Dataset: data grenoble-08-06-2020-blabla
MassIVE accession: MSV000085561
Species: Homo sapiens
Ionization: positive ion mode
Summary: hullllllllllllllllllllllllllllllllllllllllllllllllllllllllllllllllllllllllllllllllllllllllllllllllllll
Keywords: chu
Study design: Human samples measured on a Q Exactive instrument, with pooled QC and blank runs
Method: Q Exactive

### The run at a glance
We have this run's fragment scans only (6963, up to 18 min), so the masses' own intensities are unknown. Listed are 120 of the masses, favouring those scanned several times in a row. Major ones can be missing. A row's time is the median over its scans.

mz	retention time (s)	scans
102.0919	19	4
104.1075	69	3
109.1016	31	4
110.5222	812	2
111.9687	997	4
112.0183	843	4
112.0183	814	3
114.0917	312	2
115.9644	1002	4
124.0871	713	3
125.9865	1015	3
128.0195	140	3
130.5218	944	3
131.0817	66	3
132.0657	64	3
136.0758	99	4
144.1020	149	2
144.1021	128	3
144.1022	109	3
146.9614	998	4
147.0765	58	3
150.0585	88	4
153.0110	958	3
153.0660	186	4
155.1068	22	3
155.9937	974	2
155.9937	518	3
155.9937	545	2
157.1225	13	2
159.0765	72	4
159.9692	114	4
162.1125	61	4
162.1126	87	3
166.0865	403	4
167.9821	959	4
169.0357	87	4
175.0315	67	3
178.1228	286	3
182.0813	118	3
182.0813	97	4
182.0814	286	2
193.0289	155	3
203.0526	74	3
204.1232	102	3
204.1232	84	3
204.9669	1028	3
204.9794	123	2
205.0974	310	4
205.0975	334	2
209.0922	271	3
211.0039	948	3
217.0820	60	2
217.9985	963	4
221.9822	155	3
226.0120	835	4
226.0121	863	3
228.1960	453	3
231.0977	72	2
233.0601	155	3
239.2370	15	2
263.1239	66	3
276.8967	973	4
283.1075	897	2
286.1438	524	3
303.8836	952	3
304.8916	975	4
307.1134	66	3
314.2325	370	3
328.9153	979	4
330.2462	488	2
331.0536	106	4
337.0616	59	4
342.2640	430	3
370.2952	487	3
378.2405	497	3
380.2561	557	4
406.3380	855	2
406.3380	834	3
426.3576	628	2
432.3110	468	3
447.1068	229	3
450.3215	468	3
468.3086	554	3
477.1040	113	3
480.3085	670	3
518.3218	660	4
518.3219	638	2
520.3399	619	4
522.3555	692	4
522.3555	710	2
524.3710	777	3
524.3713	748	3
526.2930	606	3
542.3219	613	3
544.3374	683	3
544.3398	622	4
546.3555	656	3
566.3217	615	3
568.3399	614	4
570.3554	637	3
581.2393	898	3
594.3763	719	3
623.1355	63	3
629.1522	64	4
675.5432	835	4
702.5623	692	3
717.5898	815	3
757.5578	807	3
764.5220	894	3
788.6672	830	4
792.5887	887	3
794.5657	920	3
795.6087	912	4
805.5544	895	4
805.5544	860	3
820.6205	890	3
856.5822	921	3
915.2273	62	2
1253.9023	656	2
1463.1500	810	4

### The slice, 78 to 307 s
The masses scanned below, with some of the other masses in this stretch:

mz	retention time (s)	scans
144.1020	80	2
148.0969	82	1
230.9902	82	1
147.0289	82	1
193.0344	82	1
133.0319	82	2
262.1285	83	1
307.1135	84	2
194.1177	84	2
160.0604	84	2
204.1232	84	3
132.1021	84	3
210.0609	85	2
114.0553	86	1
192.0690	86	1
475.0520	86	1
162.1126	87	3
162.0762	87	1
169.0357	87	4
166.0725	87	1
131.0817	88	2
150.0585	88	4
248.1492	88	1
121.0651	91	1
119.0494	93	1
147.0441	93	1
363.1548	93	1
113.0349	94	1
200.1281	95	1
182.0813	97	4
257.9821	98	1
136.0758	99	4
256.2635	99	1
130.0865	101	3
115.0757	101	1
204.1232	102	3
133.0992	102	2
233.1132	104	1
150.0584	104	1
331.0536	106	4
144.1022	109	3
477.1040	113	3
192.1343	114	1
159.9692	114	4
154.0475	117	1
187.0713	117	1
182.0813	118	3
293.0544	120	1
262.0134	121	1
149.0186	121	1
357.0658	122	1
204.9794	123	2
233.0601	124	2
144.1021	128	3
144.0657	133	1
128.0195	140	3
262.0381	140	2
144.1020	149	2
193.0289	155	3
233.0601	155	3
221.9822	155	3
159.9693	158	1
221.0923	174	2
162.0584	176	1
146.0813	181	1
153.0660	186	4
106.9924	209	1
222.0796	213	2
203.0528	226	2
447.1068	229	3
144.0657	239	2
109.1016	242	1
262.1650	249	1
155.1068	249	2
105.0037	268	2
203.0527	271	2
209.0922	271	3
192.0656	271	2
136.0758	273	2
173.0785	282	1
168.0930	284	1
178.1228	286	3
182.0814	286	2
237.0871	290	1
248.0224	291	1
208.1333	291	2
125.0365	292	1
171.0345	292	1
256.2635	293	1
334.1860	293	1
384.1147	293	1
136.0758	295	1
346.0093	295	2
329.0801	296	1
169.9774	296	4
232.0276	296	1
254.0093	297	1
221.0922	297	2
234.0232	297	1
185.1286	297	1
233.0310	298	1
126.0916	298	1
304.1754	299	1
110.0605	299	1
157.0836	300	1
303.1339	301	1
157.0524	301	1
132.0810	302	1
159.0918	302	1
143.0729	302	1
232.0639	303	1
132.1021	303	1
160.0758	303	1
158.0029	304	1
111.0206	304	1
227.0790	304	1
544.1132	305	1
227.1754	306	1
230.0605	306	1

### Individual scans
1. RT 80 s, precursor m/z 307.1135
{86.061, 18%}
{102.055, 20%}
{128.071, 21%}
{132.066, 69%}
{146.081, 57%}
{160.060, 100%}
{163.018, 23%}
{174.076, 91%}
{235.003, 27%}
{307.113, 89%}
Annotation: Ion C11H19N2O8+, likely [M+H]+ of C11H18N2O8; structure open. (p = 0.96). Likely class: Carboxylic acids and derivatives.
Candidates for C11H18N2O8 [M+H]+, with the chance of each: 14% CC(C(=O)O)N(CCN(CC(=O)O)CC(=O)O)CC(=O)O; 4% COC(=O)CN(CCN(CC(=O)O)CC(=O)O)CC(=O)O (in silico); 3% CC(CN(CC(=O)O)CC(=O)O)N(CC(=O)O)CC(=O)O; 79% not listed
Annotated peaks: 307.113 = C11H19N2O8+ (precursor); 174.076 = C7H12NO4+; 160.060 = C6H10NO4+; 146.081 = C6H12NO3+; 132.066 = C5H10NO3+; 128.071 = C6H10NO2+; 102.055 = C4H8NO2+; 86.061 = C4H8NO+

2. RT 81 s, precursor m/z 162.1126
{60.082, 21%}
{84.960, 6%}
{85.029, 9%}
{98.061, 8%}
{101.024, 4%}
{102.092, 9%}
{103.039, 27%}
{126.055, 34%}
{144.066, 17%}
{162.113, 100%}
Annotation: The ion is C7H16NO3+. (p = 1.00).
Annotated peaks: 162.113 = C7H16NO3+ (precursor); 103.039 = C4H7O3+ (C3H9N lost); 102.092 = C5H12NO+ (C2H4O2 lost); 98.061 = C5H8NO+; 85.029 = C4H5O2+; 60.082 = C3H10N+

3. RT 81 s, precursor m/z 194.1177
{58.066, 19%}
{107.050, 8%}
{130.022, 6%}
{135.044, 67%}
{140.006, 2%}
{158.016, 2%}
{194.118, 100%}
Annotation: [M]+ of C11H16NO2; best candidate, uncertain: (4-carboxyphenyl)methyl-trimethylazanium, C[N+](C)(C)Cc1ccc(C(=O)O)cc1. (p = 0.57).
Candidates for C11H16NO2 [M]+, with the chance of each: 57% (4-carboxyphenyl)methyl-trimethylazanium, C[N+](C)(C)Cc1ccc(C(=O)O)cc1; 6% (3-carboxyphenyl)methyl-trimethylazanium, C[N+](C)(C)Cc1cccc(C(=O)O)c1; 37% not listed
Annotated peaks: 194.118 = C11H16NO2+ (precursor); 135.044 = C8H7O2+ (C3H9N lost); 107.050 = C7H7O+ (C4H9NO lost); 58.066 = C3H8N+

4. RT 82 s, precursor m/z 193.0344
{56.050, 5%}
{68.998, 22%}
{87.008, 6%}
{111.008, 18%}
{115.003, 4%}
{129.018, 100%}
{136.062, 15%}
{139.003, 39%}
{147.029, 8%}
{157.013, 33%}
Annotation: Level 2: Citric acid | C6H8O7 | [M+H]+ | O=C(O)CC(O)(CC(=O)O)C(=O)O.
Annotated peaks: 157.013 = C6H5O5+ (2 H2O lost); 147.029 = C5H7O5+ (CH2O2 lost); 129.018 = C5H5O4+ (CH2O2 + H2O lost); 115.003 = C4H3O4+ (C2H6O3 lost); 111.008 = C5H3O3+; 87.008 = C3H3O3+; 68.998 = C3HO2+

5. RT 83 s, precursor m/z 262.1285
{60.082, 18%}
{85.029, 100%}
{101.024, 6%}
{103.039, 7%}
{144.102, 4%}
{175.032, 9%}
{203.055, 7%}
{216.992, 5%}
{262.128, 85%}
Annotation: Lipid CAR 4:1;O2 (C11H19NO6, [M+H]+), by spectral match.
Annotated peaks: 262.128 = C11H20NO6+ (precursor); 203.055 = C8H11O6+ (C3H9N lost); 144.102 = C7H14NO2+; 103.039 = C4H7O3+; 101.024 = C4H5O3+; 85.029 = C4H5O2+; 60.082 = C3H10N+

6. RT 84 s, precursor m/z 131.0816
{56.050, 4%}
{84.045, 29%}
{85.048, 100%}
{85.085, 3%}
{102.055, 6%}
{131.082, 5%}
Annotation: The ion is C5H11N2O2+. Some main peaks are unassigned, so the spectrum may be mixed.

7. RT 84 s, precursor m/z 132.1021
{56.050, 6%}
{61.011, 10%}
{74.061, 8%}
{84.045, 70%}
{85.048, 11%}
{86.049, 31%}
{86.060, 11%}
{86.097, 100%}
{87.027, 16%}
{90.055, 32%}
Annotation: [M+H]+ of C6H13NO2; a weak lead is Leucine, CC(C)CC(N)C(=O)O or something close to it. (p = 0.54).
Annotated peaks: 90.055 = C3H8NO2+ (C3H6 lost); 86.097 = C5H12N+ (CH2O2 lost); 86.060 = C4H8NO+ (C2H6O lost); 84.045 = C4H6NO+; 74.061 = C3H8NO+ (C3H6O lost); 56.050 = C3H6N+ (C3H8O2 lost)

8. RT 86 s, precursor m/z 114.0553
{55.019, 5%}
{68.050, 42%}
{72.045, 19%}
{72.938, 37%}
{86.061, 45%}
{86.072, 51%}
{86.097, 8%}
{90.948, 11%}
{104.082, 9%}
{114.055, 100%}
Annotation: The ion is C5H8NO2+. Possibly formed in the source.

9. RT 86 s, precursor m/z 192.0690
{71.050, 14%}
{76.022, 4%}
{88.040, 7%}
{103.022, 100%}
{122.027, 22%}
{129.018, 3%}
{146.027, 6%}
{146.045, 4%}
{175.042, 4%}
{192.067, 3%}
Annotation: Ion C7H14NO3S+, likely [M+H]+ of C7H13NO3S; structure open. (p = 1.00).
Candidates for C7H13NO3S [M+H]+, with the chance of each: 18% CC(=O)CCSCC(N)C(=O)O (in silico); 6% 2-(4-hydroxybut-2-enylamino)-3-sulfanylpropanoic acid, O=C(O)C(CS)NCC=CCO; 4% 2-amino-3-(4-oxobutan-2-ylsulfanyl)propanoic acid, CC(CC=O)SCC(N)C(=O)O; 72% not listed
Annotated peaks: 146.027 = C5H8NO2S+ (C2H6O lost); 122.027 = C3H8NO2S+ (C4H6O lost); 103.022 = C4H7OS+ (C3H7NO2 lost); 88.040 = C3H6NO2+; 76.022 = C2H6NS+; 71.050 = C4H7O+

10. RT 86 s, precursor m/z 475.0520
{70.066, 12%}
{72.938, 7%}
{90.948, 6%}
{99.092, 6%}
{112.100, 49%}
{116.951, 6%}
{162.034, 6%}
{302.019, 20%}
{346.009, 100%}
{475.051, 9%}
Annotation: Probably not a sample metabolite as such: iron adduct ion, FeC15H24O12Na+. (p = 0.51)

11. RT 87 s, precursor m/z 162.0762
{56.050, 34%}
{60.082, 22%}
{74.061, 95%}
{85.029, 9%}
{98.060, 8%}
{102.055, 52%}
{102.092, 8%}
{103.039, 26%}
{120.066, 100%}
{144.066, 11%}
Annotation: Ion C6H12NO4+, likely [M+H]+ of C6H11NO4; structure open. (p = 0.99).
Candidates for C6H11NO4 [M+H]+, with the chance of each: 16% N-acetyl-threonine, CC(=O)NC(C(=O)O)C(C)O; 84% not listed
Annotated peaks: 144.066 = C6H10NO3+ (H2O lost); 120.066 = C4H10NO3+ (C2H2O lost); 103.039 = C4H7O3+ (C2H5NO lost); 102.055 = C4H8NO2+ (C2H4O2 lost); 98.060 = C5H8NO+ (CH2O2 + H2O lost); 85.029 = C4H5O2+ (C2H7NO2 lost); 74.061 = C3H8NO+ (C3H4O3 lost); 60.082 = C3H10N+; 56.050 = C3H6N+

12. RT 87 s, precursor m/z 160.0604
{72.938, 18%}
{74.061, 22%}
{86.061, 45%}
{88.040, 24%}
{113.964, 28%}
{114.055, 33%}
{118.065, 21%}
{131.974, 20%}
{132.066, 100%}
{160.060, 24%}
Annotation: The ion is C6H10NO4+. Possibly formed in the source. (p = 0.99).
Annotated peaks: 160.060 = C6H10NO4+ (precursor); 132.066 = C5H10NO3+ (CO lost); 114.055 = C5H8NO2+ (CH2O2 lost); 88.040 = C3H6NO2+ (C3H4O2 lost); 86.061 = C4H8NO+ (C2H2O3 lost); 74.061 = C3H8NO+ (C3H2O3 lost)

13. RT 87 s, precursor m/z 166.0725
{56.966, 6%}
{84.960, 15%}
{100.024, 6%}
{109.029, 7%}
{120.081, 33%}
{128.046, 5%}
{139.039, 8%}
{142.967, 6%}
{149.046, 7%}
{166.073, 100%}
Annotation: Ion C6H8N5O+, likely [M+H]+ of C6H7N5O; structure open.

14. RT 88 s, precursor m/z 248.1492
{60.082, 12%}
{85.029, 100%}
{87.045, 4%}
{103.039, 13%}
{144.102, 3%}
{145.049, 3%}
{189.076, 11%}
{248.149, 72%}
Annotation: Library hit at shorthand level: CAR 4:0;O | C11H21NO5 | [M+H]+.
Annotated peaks: 248.149 = C11H22NO5+ (precursor); 189.076 = C8H13O5+ (C3H9N lost); 144.102 = C7H14NO2+; 103.039 = C4H7O3+; 85.029 = C4H5O2+; 60.082 = C3H10N+

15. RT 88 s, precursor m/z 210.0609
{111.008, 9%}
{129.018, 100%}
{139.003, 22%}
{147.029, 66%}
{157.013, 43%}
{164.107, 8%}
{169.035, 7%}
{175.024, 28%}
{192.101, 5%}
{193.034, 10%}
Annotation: Elutes with scan 4, and the two masses fit one molecule, C6H8O7, as [M+H]+ there and [M+NH4]+ here. Putatively Citric acid (C6H8O7, [M+NH4]+): O=C(O)CC(O)(CC(=O)O)C(=O)O Regioisomers cannot be ruled out by MS2.
Annotated peaks: 193.034 = C6H9O7+ (NH3 lost); 175.024 = C6H7O6+ (H2O + NH3 lost); 157.013 = C6H5O5+ (2 H2O + NH3 lost); 147.029 = C5H7O5+ (CH5NO2 lost); 129.018 = C5H5O4+; 111.008 = C5H3O3+

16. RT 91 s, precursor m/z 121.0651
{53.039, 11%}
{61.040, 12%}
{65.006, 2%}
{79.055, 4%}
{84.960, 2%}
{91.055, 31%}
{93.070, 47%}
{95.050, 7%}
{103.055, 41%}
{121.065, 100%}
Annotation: The ion is C8H9O+. (p = 1.00).
Annotated peaks: 121.065 = C8H9O+ (precursor); 103.055 = C8H7+ (H2O lost); 95.050 = C6H7O+ (C2H2 lost); 93.070 = C7H9+ (CO lost); 91.055 = C7H7+ (CH2O lost); 79.055 = C6H7+ (C2H2O lost); 53.039 = C4H5+ (C4H4O lost)

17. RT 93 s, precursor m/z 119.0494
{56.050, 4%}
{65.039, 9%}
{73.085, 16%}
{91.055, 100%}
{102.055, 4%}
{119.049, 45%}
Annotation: The ion is C8H7O+. (p = 0.99).
Annotated peaks: 119.049 = C8H7O+ (precursor); 91.055 = C7H7+ (CO lost); 65.039 = C5H5+ (C3H2O lost)

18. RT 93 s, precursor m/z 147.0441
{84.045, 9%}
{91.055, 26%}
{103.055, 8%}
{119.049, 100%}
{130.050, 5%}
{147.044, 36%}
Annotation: The ion is C9H7O2+. Possibly formed in the source. (p = 1.00).
Annotated peaks: 147.044 = C9H7O2+ (precursor); 119.049 = C8H7O+ (CO lost); 103.055 = C8H7+ (CO2 lost); 91.055 = C7H7+ (C2O2 lost)

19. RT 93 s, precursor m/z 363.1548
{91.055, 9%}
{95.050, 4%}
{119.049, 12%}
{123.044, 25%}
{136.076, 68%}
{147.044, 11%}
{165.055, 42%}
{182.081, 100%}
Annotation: The ion is C18H23N2O6+. (p = 1.00).
Annotated peaks: 182.081 = C9H12NO3+; 165.055 = C9H9O3+; 147.044 = C9H7O2+; 136.076 = C8H10NO+; 123.044 = C7H7O2+; 119.049 = C8H7O+; 91.055 = C7H7+

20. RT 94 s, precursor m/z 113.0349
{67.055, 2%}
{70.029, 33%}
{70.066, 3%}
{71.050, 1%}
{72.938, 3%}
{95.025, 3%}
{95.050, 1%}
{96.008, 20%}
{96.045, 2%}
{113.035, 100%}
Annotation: Level 2: Uracil | C4H4N2O2 | [M+H]+ | O=c1cc[nH]c(=O)[nH]1.
Annotated peaks: 113.035 = C4H5N2O2+ (precursor); 96.008 = C4H2NO2+ (NH3 lost); 95.025 = C4H3N2O+ (H2O lost); 70.029 = C3H4NO+ (HNCO lost)

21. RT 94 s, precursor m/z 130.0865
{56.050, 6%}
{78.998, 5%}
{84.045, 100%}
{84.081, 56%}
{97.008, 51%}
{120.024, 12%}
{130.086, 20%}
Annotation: The ion is C6H12NO2+. (p = 1.00).
Candidates for C6H11NO2 [M+H]+, with the chance of each: 28% Pipecolic acid, O=C(O)C1CCCCN1; 4% 2-iminohexanoic acid, CCCCC(=N)C(=O)O; 3% 2-imino-3-methylpentanoic acid, CCC(C)C(=N)C(=O)O; 65% not listed
Annotated peaks: 130.086 = C6H12NO2+ (precursor); 84.081 = C5H10N+ (CH2O2 lost); 84.045 = C4H6NO+ (C2H6O lost); 56.050 = C3H6N+ (C3H6O2 lost)

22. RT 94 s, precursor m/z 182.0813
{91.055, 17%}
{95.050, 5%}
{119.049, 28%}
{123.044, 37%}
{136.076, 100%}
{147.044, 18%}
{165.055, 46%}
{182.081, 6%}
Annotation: [M+H]+ of Tyrosine (C9H11NO3); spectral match. NC(Cc1ccc(O)cc1)C(=O)O.
Annotated peaks: 182.081 = C9H12NO3+ (precursor); 165.055 = C9H9O3+ (NH3 lost); 147.044 = C9H7O2+ (H2O + NH3 lost); 136.076 = C8H10NO+ (CH2O2 lost); 123.044 = C7H7O2+ (C2H5NO lost); 119.049 = C8H7O+ (CH5NO2 lost); 95.050 = C6H7O+ (C3H5NO2 lost); 91.055 = C7H7+ (C2H5NO3 lost)

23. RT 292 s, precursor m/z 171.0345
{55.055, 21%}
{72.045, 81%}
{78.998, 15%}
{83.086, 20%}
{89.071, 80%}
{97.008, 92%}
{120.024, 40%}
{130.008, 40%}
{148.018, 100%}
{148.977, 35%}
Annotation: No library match. No confident formula.

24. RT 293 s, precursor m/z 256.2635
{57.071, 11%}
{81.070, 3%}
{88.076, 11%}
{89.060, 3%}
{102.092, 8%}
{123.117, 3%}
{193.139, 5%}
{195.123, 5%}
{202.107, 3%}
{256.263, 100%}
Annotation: [M+H]+ of C16H33NO; a weak lead is Palmitamide, CCCCCCCCCCCCCCCC(N)=O or something close to it. (p = 0.58).
Candidates for C16H33NO [M+H]+, with the chance of each: 23% Palmitamide, CCCCCCCCCCCCCCCC(N)=O; 77% not listed
Annotated peaks: 256.263 = C16H34NO+ (precursor); 123.117 = C9H15+; 102.092 = C5H12NO+; 88.076 = C4H10NO+; 81.070 = C6H9+; 57.071 = C4H9+

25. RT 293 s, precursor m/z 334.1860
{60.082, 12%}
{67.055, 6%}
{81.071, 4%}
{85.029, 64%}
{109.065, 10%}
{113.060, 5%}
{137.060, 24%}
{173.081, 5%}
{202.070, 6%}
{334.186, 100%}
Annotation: A weak lead: CAR 8:1;O3, C15H27NO7, [M+H]+. (p = 0.65).
Annotated peaks: 334.186 = C15H28NO7+ (precursor); 173.081 = C8H13O4+; 137.060 = C8H9O2+; 113.060 = C6H9O2+; 109.065 = C7H9O+; 85.029 = C4H5O2+; 81.071 = C6H9+; 67.055 = C5H7+; 60.082 = C3H10N+

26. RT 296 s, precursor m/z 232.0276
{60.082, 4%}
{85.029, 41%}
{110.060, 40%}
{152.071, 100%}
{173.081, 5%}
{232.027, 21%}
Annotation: Likely Paracetamol sulfate, CC(=O)Nc1ccc(OS(=O)(=O)O)cc1 (C8H9NO5S, [M+H]+). (p = 0.80). Likely class: Organic sulfuric acids and derivatives.
Candidates for C8H9NO5S [M+H]+, with the chance of each: 80% Paracetamol sulfate, CC(=O)Nc1ccc(OS(=O)(=O)O)cc1; 20% not listed
Annotated peaks: 232.027 = C8H10NO5S+ (precursor); 152.071 = C8H10NO2+ (piece *Oc1ccc(NC(C)=O)cc1); 110.060 = C6H8NO+; 85.029 = C4H5O2+

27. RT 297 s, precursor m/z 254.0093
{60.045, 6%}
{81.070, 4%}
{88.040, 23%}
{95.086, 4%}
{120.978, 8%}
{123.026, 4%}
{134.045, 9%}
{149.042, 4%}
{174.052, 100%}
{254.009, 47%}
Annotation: Elutes with scan 26, and together they fit one molecule, C8H9NO5S, as [M+H]+ there and [M+Na]+ here. Likely Paracetamol sulfate, CC(=O)Nc1ccc(OS(=O)(=O)O)cc1 (C8H9NO5S, [M+Na]+). (p = 0.84). Likely class: Organic sulfuric acids and derivatives.
Candidates for C8H9NO5S [M+Na]+, with the chance of each: 84% Paracetamol sulfate, CC(=O)Nc1ccc(OS(=O)(=O)O)cc1; 16% not listed
Annotated peaks: 254.009 = C8H9NNaO5S+ (precursor); 174.052 = C8H9NNaO2+ (SO3 lost); 134.045 = C4H8NO4+; 88.040 = C3H6NO2+; 81.070 = C6H9+; 60.045 = C2H6NO+

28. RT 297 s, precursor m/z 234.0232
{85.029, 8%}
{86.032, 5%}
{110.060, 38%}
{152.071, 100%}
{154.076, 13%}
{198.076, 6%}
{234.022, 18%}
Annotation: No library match. No confident formula.

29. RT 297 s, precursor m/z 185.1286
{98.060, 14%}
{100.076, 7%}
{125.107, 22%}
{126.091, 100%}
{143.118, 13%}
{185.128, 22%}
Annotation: [M+H]+ of C9H16N2O2; a weak lead is N-[3-(2-oxopyrrolidin-1-yl)propyl]acetamide, CC(=O)NCCCN1CCCC1=O or something close to it. (p = 0.52).
Candidates for C9H16N2O2 [M+H]+, with the chance of each: 45% N-[3-(2-oxopyrrolidin-1-yl)propyl]acetamide, CC(=O)NCCCN1CCCC1=O; 55% not listed
Annotated peaks: 185.128 = C9H17N2O2+ (precursor); 143.118 = C7H15N2O+ (C2H2O lost); 126.091 = C7H12NO+ (C2H5NO lost); 125.107 = C7H13N2+ (C2H4O2 lost); 100.076 = C5H10NO+ (C4H7NO lost); 98.060 = C5H8NO+ (C4H9NO lost)

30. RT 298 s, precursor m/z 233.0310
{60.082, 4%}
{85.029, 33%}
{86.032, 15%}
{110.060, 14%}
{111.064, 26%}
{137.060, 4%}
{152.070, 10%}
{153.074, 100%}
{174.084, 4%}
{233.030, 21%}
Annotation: The ion is C8H10NO5S+. What was isolated is the M+1 isotope of that ion.

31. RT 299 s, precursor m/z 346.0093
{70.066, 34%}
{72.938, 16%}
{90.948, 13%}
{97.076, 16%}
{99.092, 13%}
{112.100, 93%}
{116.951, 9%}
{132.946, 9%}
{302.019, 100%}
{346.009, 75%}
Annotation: Probably not a sample metabolite as such: iron adduct ion, FeC10H14N2O8+. (p = 0.67)

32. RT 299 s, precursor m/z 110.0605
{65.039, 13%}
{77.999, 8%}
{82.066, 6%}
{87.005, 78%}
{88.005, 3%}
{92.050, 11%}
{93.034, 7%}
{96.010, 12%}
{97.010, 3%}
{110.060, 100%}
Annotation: The ion is C6H8NO+. Possibly formed in the source.

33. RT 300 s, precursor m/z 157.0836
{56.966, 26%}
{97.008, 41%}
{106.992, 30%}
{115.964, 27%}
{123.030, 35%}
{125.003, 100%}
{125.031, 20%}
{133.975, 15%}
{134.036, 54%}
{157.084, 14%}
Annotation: Ion formula probably C6H14NaO3+. This scan alone may not settle the call. Some main peaks are unassigned, so the spectrum may be mixed.

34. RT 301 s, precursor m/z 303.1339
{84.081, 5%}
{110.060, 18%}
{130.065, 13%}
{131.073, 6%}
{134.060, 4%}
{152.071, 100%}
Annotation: Ion formula probably C16H19N2O4+. (p = 0.80).
Annotated peaks: 152.071 = C8H10NO2+; 130.065 = C9H8N+; 110.060 = C6H8NO+; 84.081 = C5H10N+

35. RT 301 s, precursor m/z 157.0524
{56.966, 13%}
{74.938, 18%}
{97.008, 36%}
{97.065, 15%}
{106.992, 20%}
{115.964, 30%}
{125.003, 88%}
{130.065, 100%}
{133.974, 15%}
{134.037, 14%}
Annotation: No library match. No confident formula.

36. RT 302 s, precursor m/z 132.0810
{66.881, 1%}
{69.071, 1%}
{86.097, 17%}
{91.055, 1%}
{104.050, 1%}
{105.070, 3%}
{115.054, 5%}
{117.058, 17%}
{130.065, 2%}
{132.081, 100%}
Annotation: The ion is C9H10N+. (p = 1.00).
Annotated peaks: 132.081 = C9H10N+ (precursor); 117.058 = C8H7N+•; 115.054 = C9H7+ (NH3 lost); 105.070 = C8H9+ (HCN lost); 91.055 = C7H7+ (C2H3N lost)

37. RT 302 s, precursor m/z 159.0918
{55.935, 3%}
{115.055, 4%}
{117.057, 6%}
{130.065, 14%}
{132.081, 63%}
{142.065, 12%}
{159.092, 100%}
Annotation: Ion C10H11N2+, likely [M+H]+ of C10H10N2; structure open. (p = 0.81).
Candidates for C10H10N2 [M+H]+, with the chance of each: 15% 1,2,3,4-tetrahydropyrrolo[2,3-b]indole, c1ccc2c3c([nH]c2c1)NCC3; 85% not listed
Annotated peaks: 159.092 = C10H11N2+ (precursor); 142.065 = C10H8N+ (NH3 lost); 132.081 = C9H10N+ (HCN lost); 130.065 = C9H8N+ (CH3N lost); 115.055 = C9H7+ (CH4N2 lost)

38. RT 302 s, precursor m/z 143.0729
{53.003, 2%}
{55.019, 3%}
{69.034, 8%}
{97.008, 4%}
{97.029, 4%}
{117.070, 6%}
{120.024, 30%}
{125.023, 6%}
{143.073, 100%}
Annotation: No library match. No confident formula. Fragments with one fitting formula: 69.034 C4H5O+.

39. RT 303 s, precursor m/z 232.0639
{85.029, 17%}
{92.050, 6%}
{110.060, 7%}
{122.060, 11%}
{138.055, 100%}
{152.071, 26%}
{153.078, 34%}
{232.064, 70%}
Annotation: [M+H]+ of C9H13NO4S; best candidate, uncertain: 3,4-dimethoxy-2-(methylsulfonylmethyl)pyridine, COc1ccnc(CS(C)(=O)=O)c1OC. (p = 0.56).
Candidates for C9H13NO4S [M+H]+, with the chance of each: 56% 3,4-dimethoxy-2-(methylsulfonylmethyl)pyridine, COc1ccnc(CS(C)(=O)=O)c1OC; 44% not listed
Annotated peaks: 232.064 = C9H14NO4S+ (precursor); 153.078 = C8H11NO2+•; 152.071 = C8H10NO2+ (CH4O2S lost); 138.055 = C7H8NO2+ (C2H6O2S lost); 122.060 = C7H8NO+; 110.060 = C6H8NO+; 92.050 = C6H6N+; 85.029 = C4H5O2+

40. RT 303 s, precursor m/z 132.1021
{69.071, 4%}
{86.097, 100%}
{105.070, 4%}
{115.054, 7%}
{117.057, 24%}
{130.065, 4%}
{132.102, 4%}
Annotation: [M+H]+ of C6H13NO2; a weak lead is Isoleucine, CCC(C)C(N)C(=O)O or something close to it. (p = 0.64). Likely class: Carboxylic acids and derivatives.
Annotated peaks: 132.102 = C6H14NO2+ (precursor); 86.097 = C5H12N+ (CH2O2 lost)

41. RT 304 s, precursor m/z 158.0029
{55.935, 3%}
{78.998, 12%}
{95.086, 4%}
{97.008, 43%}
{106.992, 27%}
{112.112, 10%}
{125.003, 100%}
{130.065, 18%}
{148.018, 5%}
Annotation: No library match. No confident formula.

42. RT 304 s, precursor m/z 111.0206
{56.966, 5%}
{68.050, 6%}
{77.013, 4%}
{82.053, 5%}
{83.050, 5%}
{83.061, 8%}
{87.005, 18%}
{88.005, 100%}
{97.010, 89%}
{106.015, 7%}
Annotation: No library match. No confident formula.

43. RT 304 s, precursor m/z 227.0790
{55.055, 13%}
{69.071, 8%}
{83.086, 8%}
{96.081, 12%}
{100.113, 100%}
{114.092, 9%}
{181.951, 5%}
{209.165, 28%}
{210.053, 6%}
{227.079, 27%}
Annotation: The ion is C11H12N2NaO2+. This scan alone may not settle the call.

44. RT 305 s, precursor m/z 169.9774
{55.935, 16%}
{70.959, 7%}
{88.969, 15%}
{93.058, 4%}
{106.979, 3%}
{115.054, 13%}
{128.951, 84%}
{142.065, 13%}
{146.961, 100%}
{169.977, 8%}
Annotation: Reads as inorganic or metal-containing ion. (p = 0.80)

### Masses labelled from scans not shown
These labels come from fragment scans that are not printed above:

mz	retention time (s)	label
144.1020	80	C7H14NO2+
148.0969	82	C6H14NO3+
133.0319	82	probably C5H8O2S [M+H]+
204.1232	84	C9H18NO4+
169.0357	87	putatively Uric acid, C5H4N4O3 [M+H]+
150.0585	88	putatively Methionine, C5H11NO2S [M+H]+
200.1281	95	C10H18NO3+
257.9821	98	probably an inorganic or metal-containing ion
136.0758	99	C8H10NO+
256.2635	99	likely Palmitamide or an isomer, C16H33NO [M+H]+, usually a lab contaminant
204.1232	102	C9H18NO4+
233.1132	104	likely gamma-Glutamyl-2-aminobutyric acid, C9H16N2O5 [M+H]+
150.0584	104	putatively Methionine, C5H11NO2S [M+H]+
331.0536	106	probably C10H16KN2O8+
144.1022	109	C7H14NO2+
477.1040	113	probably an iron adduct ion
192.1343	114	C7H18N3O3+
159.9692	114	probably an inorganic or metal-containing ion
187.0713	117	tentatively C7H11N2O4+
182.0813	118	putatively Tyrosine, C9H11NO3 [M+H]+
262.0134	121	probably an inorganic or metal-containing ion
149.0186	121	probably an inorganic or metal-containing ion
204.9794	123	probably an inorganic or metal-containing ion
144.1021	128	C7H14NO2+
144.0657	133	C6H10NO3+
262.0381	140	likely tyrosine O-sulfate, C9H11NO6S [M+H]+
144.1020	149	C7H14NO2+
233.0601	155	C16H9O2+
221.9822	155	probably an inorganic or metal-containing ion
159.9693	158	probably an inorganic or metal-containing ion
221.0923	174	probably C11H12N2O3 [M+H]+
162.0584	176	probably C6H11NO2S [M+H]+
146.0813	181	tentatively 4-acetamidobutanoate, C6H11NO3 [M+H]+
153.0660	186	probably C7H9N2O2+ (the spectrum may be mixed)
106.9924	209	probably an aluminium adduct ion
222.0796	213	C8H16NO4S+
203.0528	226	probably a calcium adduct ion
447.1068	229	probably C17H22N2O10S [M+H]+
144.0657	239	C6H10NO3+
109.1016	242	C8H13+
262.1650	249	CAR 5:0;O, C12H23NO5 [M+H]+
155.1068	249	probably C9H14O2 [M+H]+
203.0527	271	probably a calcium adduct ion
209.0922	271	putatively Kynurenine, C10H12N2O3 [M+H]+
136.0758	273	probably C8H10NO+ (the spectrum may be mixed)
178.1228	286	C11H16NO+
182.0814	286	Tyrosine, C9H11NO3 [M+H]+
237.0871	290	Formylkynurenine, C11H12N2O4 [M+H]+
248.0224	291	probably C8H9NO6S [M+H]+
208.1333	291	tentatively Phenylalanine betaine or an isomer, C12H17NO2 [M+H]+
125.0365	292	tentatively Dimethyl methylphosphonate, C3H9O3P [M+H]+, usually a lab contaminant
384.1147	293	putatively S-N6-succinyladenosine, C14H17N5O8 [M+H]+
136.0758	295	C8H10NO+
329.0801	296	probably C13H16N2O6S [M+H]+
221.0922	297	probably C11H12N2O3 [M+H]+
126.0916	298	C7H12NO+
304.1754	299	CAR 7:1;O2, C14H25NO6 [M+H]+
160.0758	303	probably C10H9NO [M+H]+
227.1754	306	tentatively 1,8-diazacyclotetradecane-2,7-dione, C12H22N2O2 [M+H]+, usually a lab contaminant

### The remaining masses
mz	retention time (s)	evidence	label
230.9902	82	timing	probably [M+K]+ of the molecule that gives 193.0344 (putatively Citric acid)
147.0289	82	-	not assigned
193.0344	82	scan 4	putatively Citric acid, C6H8O7 [M+H]+
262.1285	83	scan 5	putatively CAR 4:1;O2, C11H19NO6 [M+H]+
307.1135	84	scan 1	probably C11H18N2O8 [M+H]+
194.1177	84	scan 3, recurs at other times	tentatively (4-carboxyphenyl)methyl-trimethylazanium, C11H16NO2 [M]+, usually a lab contaminant (perhaps background, or a peak's tail)
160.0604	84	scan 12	C6H10NO4+
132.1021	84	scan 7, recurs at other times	tentatively Leucine or an isomer, C6H13NO2 [M+H]+ (perhaps background, or a peak's tail)
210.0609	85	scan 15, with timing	probably [M+NH4]+ of the molecule that gives 193.0344 (putatively Citric acid)
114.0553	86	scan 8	probably C5H8NO2+
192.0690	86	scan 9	probably C7H13NO3S [M+H]+
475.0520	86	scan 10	probably an iron adduct ion
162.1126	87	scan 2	C7H16NO3+
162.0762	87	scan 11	probably C6H11NO4 [M+H]+
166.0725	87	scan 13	probably C6H7N5O [M+H]+
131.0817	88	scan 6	probably C5H11N2O2+ (the spectrum may be mixed)
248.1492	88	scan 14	putatively CAR 4:0;O, C11H21NO5 [M+H]+
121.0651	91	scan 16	C8H9O+
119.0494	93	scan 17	C8H7O+
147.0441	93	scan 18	C9H7O2+
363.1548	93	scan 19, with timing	probably [2M+H]+ of the molecule that gives 182.0813 (putatively Tyrosine)
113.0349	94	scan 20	putatively Uracil, C4H4N2O2 [M+H]+
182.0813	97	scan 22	putatively Tyrosine, C9H11NO3 [M+H]+
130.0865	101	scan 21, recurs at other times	C6H12NO2+ (perhaps background, or a peak's tail)
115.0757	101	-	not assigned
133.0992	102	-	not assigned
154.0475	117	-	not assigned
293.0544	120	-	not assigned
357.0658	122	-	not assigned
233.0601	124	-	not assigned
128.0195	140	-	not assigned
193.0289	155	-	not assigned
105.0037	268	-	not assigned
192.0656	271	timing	probably [M+H-NH3]+ of the molecule that gives 209.0922 (putatively Kynurenine)
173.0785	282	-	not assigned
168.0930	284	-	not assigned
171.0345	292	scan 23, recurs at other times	not assigned (perhaps background, or a peak's tail)
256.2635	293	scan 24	tentatively Palmitamide or an isomer, C16H33NO [M+H]+, usually a lab contaminant
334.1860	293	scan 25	tentatively CAR 8:1;O3, C15H27NO7 [M+H]+
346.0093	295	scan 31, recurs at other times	probably an iron adduct ion (perhaps background, or a peak's tail)
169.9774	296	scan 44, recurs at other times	probably an inorganic or metal-containing ion (perhaps background, or a peak's tail)
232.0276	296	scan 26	likely Paracetamol sulfate, C8H9NO5S [M+H]+
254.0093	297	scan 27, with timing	probably [M+Na]+ of the molecule that gives 232.0276 (likely Paracetamol sulfate)
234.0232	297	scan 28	not assigned
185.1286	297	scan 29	tentatively N-[3-(2-oxopyrrolidin-1-yl)propyl]acetamide or an isomer, C9H16N2O2 [M+H]+
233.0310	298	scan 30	perhaps an isotope peak of C8H10NO5S+
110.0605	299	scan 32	probably C6H8NO+
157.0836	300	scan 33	tentatively C6H14NaO3+ (the spectrum may be mixed)
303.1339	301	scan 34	tentatively C16H19N2O4+
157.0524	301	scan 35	not assigned
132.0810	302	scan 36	C9H10N+
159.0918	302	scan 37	probably C10H10N2 [M+H]+
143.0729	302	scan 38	not assigned
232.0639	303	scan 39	tentatively 3,4-dimethoxy-2-(methylsulfonylmethyl)pyridine, C9H13NO4S [M+H]+
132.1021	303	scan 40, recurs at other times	tentatively Isoleucine or an isomer, C6H13NO2 [M+H]+ (perhaps background, or a peak's tail)
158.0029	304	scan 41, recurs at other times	not assigned (perhaps background, or a peak's tail)
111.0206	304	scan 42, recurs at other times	not assigned (perhaps background, or a peak's tail)
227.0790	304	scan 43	probably C11H12N2NaO2+
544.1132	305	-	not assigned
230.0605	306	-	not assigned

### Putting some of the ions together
- At 82 s, 3 masses probably come from one molecule, putatively Citric acid (C6H8O7): 193.0344 [M+H]+, 210.0609 [M+NH4]+ and 230.9902 [M+K]+.
- At 97 s, 2 masses probably come from one molecule, putatively Tyrosine (C9H11NO3): 182.0813 [M+H]+ and 363.1548 [2M+H]+.
- At 271 s, 2 masses probably come from one molecule, putatively Kynurenine (C10H12N2O3): 209.0922 [M+H]+ and 192.0656 [M+H-NH3]+.
- At 296 s, 2 masses probably come from one molecule, likely Paracetamol sulfate (C8H9NO5S): 232.0276 [M+H]+ and 254.0093 [M+Na]+.